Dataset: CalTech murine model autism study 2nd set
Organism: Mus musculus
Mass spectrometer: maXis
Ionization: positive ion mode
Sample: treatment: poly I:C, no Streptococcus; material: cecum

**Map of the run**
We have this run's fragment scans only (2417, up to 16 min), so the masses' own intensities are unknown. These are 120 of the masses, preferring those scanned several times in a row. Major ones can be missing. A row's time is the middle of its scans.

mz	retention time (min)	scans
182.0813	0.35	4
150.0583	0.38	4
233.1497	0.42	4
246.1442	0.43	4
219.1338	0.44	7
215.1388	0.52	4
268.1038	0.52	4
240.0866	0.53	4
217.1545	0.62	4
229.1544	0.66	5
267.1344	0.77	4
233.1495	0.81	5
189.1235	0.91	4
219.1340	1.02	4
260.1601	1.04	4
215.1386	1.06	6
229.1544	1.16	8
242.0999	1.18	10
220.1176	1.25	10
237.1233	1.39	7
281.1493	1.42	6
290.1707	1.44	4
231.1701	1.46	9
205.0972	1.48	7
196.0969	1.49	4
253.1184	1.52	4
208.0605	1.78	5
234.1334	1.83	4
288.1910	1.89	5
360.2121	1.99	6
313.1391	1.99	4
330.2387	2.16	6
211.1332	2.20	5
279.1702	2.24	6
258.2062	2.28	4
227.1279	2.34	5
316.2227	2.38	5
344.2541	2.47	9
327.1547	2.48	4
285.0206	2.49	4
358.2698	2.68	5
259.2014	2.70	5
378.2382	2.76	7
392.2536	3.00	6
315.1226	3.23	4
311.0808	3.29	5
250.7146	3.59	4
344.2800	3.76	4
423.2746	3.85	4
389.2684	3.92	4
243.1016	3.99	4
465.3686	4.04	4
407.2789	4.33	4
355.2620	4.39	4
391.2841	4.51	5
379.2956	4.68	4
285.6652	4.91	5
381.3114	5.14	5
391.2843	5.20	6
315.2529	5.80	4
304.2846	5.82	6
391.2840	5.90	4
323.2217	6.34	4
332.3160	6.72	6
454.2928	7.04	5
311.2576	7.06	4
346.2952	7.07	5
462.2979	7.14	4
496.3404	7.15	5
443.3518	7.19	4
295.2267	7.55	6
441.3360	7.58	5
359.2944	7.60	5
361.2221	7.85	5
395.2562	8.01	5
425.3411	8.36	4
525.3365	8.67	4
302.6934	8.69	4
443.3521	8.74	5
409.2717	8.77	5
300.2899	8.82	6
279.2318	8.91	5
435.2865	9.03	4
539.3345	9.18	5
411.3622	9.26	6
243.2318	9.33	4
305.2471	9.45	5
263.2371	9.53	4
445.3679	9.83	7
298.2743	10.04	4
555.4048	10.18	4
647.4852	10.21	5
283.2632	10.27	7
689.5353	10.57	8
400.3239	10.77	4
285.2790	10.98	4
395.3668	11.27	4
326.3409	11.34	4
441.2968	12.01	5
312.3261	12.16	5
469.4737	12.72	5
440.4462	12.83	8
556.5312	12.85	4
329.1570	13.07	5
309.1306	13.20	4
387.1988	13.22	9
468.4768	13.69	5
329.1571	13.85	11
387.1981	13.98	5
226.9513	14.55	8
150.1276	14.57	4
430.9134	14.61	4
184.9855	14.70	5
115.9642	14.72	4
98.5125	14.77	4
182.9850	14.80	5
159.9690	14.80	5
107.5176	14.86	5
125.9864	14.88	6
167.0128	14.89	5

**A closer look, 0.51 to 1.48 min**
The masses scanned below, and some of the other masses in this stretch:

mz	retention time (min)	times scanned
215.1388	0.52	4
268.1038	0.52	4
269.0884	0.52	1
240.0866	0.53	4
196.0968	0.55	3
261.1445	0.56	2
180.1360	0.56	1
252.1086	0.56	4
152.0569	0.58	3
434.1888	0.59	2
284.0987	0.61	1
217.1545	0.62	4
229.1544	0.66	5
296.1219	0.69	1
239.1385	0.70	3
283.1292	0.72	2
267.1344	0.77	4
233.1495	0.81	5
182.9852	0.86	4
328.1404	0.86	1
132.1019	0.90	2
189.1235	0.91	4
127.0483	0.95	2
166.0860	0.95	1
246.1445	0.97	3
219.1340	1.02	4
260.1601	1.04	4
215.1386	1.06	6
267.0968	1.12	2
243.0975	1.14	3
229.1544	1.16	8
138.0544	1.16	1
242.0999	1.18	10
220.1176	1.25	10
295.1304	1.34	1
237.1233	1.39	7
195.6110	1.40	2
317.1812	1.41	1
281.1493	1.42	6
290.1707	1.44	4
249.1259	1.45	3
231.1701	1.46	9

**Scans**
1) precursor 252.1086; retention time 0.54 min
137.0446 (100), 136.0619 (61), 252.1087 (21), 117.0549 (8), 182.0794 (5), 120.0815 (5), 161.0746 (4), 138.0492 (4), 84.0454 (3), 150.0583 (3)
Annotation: Composition C10H14N5O3+; not identified further. This scan alone may not settle the call.

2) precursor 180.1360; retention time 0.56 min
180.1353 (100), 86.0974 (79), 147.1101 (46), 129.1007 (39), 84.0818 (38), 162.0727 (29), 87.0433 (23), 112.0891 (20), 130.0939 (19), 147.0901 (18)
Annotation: Not annotated.

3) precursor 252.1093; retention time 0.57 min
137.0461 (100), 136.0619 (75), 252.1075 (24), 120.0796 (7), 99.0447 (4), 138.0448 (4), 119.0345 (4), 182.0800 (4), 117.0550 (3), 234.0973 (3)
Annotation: Assigned ions: 137.0461 C5H5N4O+, 136.0619 C5H6N5+. Tentatively Deoxyadenosine, Nc1ncnc2c1ncn2C1CC(O)C(CO)O1 (C10H13N5O3, [M+H]+). Confidence 0.56.
Chance of each structure for C10H13N5O3 [M+H]+: 56% Deoxyadenosine, Nc1ncnc2c1ncn2C1CC(O)C(CO)O1 | 4% 5'-deoxyadenosine, CC1OC(n2cnc3c(N)ncnc32)C(O)C1O | 4% cordycepin, Nc1ncnc2c1ncn2C1OC(CO)CC1O | 36% none of these

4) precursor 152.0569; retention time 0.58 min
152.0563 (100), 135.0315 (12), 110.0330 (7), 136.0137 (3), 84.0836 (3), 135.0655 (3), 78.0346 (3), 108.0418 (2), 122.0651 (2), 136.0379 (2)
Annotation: Best ion formula, uncertain: C5H6N5O+.

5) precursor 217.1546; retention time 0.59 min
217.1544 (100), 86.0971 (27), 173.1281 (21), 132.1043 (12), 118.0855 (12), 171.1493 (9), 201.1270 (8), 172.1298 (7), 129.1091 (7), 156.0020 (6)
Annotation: Fragments: 173.1281 C8H17N2O2+, 86.0971 C5H12N+. Ion C10H21N2O3+, likely [M+H]+ of C10H20N2O3; structure open.

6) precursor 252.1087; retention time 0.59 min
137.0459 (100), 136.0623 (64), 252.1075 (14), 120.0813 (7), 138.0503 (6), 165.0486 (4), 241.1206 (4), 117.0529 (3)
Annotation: Fragments: 137.0459 C5H5N4O+, 136.0623 C5H6N5+. Tentatively Deoxyadenosine, Nc1ncnc2c1ncn2C1CC(O)C(CO)O1 (C10H13N5O3, [M+H]+). Confidence 0.55.
Chance of each structure for C10H13N5O3 [M+H]+: 55% Deoxyadenosine, Nc1ncnc2c1ncn2C1CC(O)C(CO)O1 | 4% 5'-deoxyadenosine, CC1OC(n2cnc3c(N)ncnc32)C(O)C1O | 4% cordycepin, Nc1ncnc2c1ncn2C1OC(CO)CC1O | 37% none of these

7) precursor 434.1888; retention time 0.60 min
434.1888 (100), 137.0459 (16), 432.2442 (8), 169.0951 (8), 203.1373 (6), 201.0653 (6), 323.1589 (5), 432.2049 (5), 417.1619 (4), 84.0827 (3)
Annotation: Precursor loses NH3 to 417.1619. Fragments with one fitting formula: 137.0459 C5H5N4O+.

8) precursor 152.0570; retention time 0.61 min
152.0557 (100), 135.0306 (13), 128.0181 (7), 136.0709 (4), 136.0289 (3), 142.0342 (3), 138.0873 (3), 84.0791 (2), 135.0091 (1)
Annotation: Composition C5H6N5O+; not identified further. This scan alone may not settle the call.

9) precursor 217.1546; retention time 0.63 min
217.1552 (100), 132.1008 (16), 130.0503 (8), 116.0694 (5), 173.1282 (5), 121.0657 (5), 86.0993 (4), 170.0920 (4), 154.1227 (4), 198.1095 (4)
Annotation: Best ion formula, uncertain: C10H21N2O3+. This scan alone may not settle the call.

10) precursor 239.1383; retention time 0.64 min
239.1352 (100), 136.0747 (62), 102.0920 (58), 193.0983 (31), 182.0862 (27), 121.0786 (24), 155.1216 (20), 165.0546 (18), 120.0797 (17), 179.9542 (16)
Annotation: Not annotated.

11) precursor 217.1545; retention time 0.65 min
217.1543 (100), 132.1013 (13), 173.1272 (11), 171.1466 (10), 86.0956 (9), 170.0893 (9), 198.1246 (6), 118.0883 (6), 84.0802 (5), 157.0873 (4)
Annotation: Ion C10H21N2O3+, likely [M+H]+ of C10H20N2O3; structure open.

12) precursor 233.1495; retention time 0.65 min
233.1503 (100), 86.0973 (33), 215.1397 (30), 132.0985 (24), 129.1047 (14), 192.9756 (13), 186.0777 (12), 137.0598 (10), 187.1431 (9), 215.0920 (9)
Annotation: Composition C10H21N2O4+; not identified further.

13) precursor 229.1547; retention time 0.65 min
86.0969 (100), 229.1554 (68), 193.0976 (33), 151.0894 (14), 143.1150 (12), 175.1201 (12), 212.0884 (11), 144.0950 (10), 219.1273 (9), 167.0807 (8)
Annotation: Best ion formula, uncertain: C11H21N2O3+. Confidence 0.61. Class: Carboxylic acids and derivatives.

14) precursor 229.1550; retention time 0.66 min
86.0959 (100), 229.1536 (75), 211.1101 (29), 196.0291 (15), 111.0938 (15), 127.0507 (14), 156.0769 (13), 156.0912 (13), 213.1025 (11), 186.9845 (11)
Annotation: Fragments with one fitting formula: 156.0769 C6H10N3O2+, 127.0507 C5H7N2O2+, 86.0959 C5H12N+. Commonly read as 86.0959 (leucine or isoleucine immonium), though other structures fit.

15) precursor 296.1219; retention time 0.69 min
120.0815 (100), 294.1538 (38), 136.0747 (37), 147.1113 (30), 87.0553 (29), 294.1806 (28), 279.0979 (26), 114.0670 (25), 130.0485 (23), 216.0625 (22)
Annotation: Fragments with one fitting formula: 87.0553 C3H7N2O+.

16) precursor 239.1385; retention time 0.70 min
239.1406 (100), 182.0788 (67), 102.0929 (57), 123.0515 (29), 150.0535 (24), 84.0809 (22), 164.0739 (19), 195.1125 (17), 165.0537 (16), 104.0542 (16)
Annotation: Fragments with one fitting formula: 84.0809 C5H10N+. Commonly read as 84.0809 (lysine or pipecolate immonium), though other structures fit.

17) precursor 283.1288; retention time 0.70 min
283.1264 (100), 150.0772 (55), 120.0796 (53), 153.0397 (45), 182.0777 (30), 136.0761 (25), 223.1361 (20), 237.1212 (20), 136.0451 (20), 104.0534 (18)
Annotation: Fragments with one fitting formula: 150.0772 C6H8N5+, 136.0761 C8H10NO+. Commonly read as 136.0761 (tyrosine immonium), though other structures fit.

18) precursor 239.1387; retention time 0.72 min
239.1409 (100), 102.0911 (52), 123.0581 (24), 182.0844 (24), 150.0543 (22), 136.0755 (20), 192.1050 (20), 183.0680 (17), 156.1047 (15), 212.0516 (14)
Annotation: Fragments with one fitting formula: 136.0755 C8H10NO+, 102.0911 C5H12NO+. Commonly read as 136.0755 (tyrosine immonium), though other structures fit.

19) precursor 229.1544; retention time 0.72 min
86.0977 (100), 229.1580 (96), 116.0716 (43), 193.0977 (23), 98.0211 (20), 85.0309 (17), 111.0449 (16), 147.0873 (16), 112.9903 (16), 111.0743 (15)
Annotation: Unknown.

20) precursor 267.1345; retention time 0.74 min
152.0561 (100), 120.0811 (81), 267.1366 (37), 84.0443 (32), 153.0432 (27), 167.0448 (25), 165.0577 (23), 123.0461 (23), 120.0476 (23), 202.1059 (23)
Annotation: Fragments with one fitting formula: 120.0811 C8H10N+, 84.0443 C4H6NO+. Commonly read as 120.0811 (phenylalanine immonium), 84.0443 (glutamate or glutamine fragment), though other structures fit.

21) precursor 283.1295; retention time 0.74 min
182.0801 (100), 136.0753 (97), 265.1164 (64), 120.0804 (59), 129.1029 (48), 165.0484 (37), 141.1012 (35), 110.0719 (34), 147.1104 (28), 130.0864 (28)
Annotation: Fragments with one fitting formula: 136.0753 C8H10NO+, 130.0864 C6H12NO2+, 120.0804 C8H10N+. Commonly read as 136.0753 (tyrosine immonium), 120.0804 (phenylalanine immonium), though other structures fit.

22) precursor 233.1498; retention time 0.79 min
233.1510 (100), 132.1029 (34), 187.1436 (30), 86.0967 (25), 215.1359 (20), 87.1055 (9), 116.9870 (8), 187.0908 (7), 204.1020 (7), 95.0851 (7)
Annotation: Assigned ions: 187.1436 C9H19N2O2+, 132.1029 C6H14NO2+, 86.0967 C5H12N+. Best ion formula, uncertain: C10H21N2O4+.

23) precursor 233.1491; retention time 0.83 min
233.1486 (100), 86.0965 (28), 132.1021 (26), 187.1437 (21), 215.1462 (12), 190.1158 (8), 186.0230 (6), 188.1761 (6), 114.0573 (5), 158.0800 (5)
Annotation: Assigned product ions: 187.1437 C9H19N2O2+, 132.1021 C6H14NO2+, 86.0965 C5H12N+. Ion C10H21N2O4+, likely [M+H]+ of C10H20N2O4; structure open.

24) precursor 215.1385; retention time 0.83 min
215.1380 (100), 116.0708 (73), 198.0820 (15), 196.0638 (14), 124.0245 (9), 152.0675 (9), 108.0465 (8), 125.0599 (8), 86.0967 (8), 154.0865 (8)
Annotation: Best ion formula, uncertain: C10H19N2O3+. This scan alone may not settle the call. Confidence 0.63.

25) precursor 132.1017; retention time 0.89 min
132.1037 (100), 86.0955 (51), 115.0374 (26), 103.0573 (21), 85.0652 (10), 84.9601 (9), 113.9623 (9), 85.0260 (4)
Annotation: Precursor loses CH2O2 to 86.0955. Fragments with one fitting formula: 85.0652 C5H9O+.

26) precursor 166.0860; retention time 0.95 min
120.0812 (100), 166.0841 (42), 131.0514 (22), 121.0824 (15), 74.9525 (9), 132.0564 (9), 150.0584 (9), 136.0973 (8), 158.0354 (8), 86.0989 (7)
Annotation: Composition C9H12NO2+; not identified further. Possibly formed in the source. Confidence 1.00.

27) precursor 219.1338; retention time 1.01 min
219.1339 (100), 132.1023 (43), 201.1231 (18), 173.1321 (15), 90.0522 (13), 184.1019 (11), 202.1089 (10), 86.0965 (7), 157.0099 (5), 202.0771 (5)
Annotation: Assigned ions: 201.1231 C9H17N2O3+, 132.1023 C6H14NO2+, 86.0965 C5H12N+. Ion C9H19N2O4+, likely [M+H]+ of C9H18N2O4; structure open. Confidence 0.91. Class: Carboxylic acids and derivatives.
Chance of each structure for C9H18N2O4 [M+H]+: 14% Serylleucine, CC(C)CC(NC(=O)C(N)CO)C(=O)O | 9% CC(C)CC(NC(=O)C(O)CN)C(=O)O | 77% none of these

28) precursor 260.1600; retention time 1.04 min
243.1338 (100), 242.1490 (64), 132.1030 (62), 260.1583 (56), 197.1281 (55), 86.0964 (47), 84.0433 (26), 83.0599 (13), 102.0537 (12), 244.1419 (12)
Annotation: Precursor loses NH3 to 243.1338, H2O to 242.1490. Fragments with one fitting formula: 86.0964 C5H12N+, 83.0599 C4H7N2+. Commonly read as 86.0964 (leucine or isoleucine immonium), though other structures fit.

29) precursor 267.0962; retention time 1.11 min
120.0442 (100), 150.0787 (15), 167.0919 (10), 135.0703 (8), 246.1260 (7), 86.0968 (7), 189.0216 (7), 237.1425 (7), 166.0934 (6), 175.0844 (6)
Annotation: [M+H]+ of C12H14N2O5; a weak lead is Aminobenzoyl-glutamate, Nc1ccc(C(=O)NC(CCC(=O)O)C(=O)O)cc1 or something close to it. This scan alone may not settle the call. Confidence 0.52.
Chance of each structure for C12H14N2O5 [M+H]+: 25% Aminobenzoyl-glutamate, Nc1ccc(C(=O)NC(CCC(=O)O)C(=O)O)cc1 | 75% none of these

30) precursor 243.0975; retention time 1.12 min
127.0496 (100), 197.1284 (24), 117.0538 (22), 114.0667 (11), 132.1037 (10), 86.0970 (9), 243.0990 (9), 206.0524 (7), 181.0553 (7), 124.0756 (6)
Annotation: Peaks explained: 127.0496 C5H7N2O2+, 124.0756 C7H10NO+, 117.0538 C5H9O3+, 86.0970 C5H12N+. Ion C10H15N2O5+, likely [M+H]+ of C10H14N2O5; structure open. Confidence 0.90.
Chance of each structure for C10H14N2O5 [M+H]+: 26% Thymidine, Cc1cn(C2CC(O)C(CO)O2)c(=O)[nH]c1=O | 4% Cc1cn(C2OCC(O)C2CO)c(=O)nc1O | 4% Cc1cn(CC2COC(CO)O2)c(=O)[nH]c1=O | 3% Cc1cn(C2COC(CO)OC2)c(=O)[nH]c1=O | 63% none of these

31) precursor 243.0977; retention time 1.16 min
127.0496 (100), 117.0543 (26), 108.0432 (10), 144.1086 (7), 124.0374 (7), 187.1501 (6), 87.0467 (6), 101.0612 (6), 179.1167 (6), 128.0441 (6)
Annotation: Fragment formulas: 127.0496 C5H7N2O2+, 117.0543 C5H9O3+. Ion C10H15N2O5+, likely [M+H]+ of C10H14N2O5; structure open. Confidence 0.90.
Chance of each structure for C10H14N2O5 [M+H]+: 19% Thymidine, Cc1cn(C2CC(O)C(CO)O2)c(=O)[nH]c1=O | 3% Cc1cn(C2OCC(O)C2CO)c(=O)nc1O | 78% none of these

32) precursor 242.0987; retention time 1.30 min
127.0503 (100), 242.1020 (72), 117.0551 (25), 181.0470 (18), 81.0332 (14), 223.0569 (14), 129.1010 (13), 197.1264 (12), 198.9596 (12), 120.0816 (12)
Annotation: Fragments with one fitting formula: 117.0551 C5H9O3+.

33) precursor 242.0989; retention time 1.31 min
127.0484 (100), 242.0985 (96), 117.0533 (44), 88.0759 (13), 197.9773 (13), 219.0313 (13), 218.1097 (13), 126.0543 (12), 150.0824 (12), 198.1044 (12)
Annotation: Best ion formula, uncertain: C9H17NNaO5+. Another ion of the same compound would help confirm this.

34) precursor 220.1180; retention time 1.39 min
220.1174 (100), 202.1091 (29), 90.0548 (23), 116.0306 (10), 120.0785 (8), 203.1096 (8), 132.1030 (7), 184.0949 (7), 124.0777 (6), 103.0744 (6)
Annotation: Fragment formulas: 103.0744 C5H11O2+, 90.0548 C3H8NO2+. Composition C9H18NO5+; not identified further.

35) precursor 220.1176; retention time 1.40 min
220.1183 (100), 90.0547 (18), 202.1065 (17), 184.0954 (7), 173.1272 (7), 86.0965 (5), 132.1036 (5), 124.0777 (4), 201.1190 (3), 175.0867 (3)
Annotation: Fragments: 202.1065 C9H16NO4+, 90.0547 C3H8NO2+, 86.0965 C5H12N+. Composition C9H18NO5+; not identified further.

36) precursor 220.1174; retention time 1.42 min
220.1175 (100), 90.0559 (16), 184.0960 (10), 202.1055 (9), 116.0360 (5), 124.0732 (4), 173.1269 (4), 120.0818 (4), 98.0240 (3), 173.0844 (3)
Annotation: Assigned ions: 184.0960 C9H14NO3+, 90.0559 C3H8NO2+. Best ion formula, uncertain: C9H18NO5+.

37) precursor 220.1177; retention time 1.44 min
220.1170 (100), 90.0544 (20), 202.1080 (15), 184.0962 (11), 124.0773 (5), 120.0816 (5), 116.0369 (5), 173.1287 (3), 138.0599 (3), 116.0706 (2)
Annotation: Assigned ions: 202.1080 C9H16NO4+, 184.0962 C9H14NO3+, 120.0816 C8H10N+, 116.0706 C5H10NO2+, 90.0544 C3H8NO2+. [M+H]+ of C9H17NO5, probably pantothenic acid, CC(C)(CO)C(O)C(=O)NCCC(=O)O. Confidence 0.86. Class: Organooxygen compounds.
Chance of each structure for C9H17NO5 [M+H]+: 86% pantothenic acid, CC(C)(CO)C(O)C(=O)NCCC(=O)O | 14% none of these

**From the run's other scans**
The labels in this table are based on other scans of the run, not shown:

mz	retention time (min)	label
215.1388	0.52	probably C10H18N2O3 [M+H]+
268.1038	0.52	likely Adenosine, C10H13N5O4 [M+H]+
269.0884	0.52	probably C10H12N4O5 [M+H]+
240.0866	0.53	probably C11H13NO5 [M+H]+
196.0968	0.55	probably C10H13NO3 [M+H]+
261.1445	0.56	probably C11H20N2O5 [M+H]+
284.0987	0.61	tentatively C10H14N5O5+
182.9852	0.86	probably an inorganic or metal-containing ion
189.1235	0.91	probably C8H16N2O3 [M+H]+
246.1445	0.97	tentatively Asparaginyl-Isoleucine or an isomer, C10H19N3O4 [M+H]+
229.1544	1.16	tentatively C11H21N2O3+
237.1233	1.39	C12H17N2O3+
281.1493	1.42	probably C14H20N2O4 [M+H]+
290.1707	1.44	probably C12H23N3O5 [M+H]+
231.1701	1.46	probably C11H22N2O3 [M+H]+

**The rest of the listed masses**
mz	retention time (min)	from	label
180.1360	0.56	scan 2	no label
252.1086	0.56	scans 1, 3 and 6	tentatively Deoxyadenosine, C10H13N5O3 [M+H]+
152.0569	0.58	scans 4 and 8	tentatively C5H6N5O+
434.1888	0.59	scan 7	no label
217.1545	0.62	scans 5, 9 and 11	probably C10H20N2O3 [M+H]+
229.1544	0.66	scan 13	tentatively C11H21N2O3+
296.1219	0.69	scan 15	no label
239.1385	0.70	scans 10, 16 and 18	no label
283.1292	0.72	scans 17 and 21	no label
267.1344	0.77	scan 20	no label
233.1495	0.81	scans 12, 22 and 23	probably C10H20N2O4 [M+H]+
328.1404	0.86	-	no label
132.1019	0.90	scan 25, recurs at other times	no label (perhaps background, or a peak's tail)
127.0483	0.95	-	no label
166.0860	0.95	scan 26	C9H12NO2+
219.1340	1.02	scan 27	probably C9H18N2O4 [M+H]+
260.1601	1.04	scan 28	no label
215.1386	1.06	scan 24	tentatively C10H19N2O3+
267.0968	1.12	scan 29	tentatively Aminobenzoyl-glutamate or an isomer, C12H14N2O5 [M+H]+
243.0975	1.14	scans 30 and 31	probably C10H14N2O5 [M+H]+
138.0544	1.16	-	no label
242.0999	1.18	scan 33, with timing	probably [M+Na]+ of the molecule that gives 220.1176 (likely pantothenic acid)
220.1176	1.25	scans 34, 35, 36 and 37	likely pantothenic acid, C9H17NO5 [M+H]+
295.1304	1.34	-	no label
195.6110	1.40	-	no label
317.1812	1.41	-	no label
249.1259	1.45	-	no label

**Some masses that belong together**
- At 1.25 min, 2 masses probably come from one molecule, likely pantothenic acid (C9H17NO5): 220.1176 [M+H]+ and 242.0999 [M+Na]+.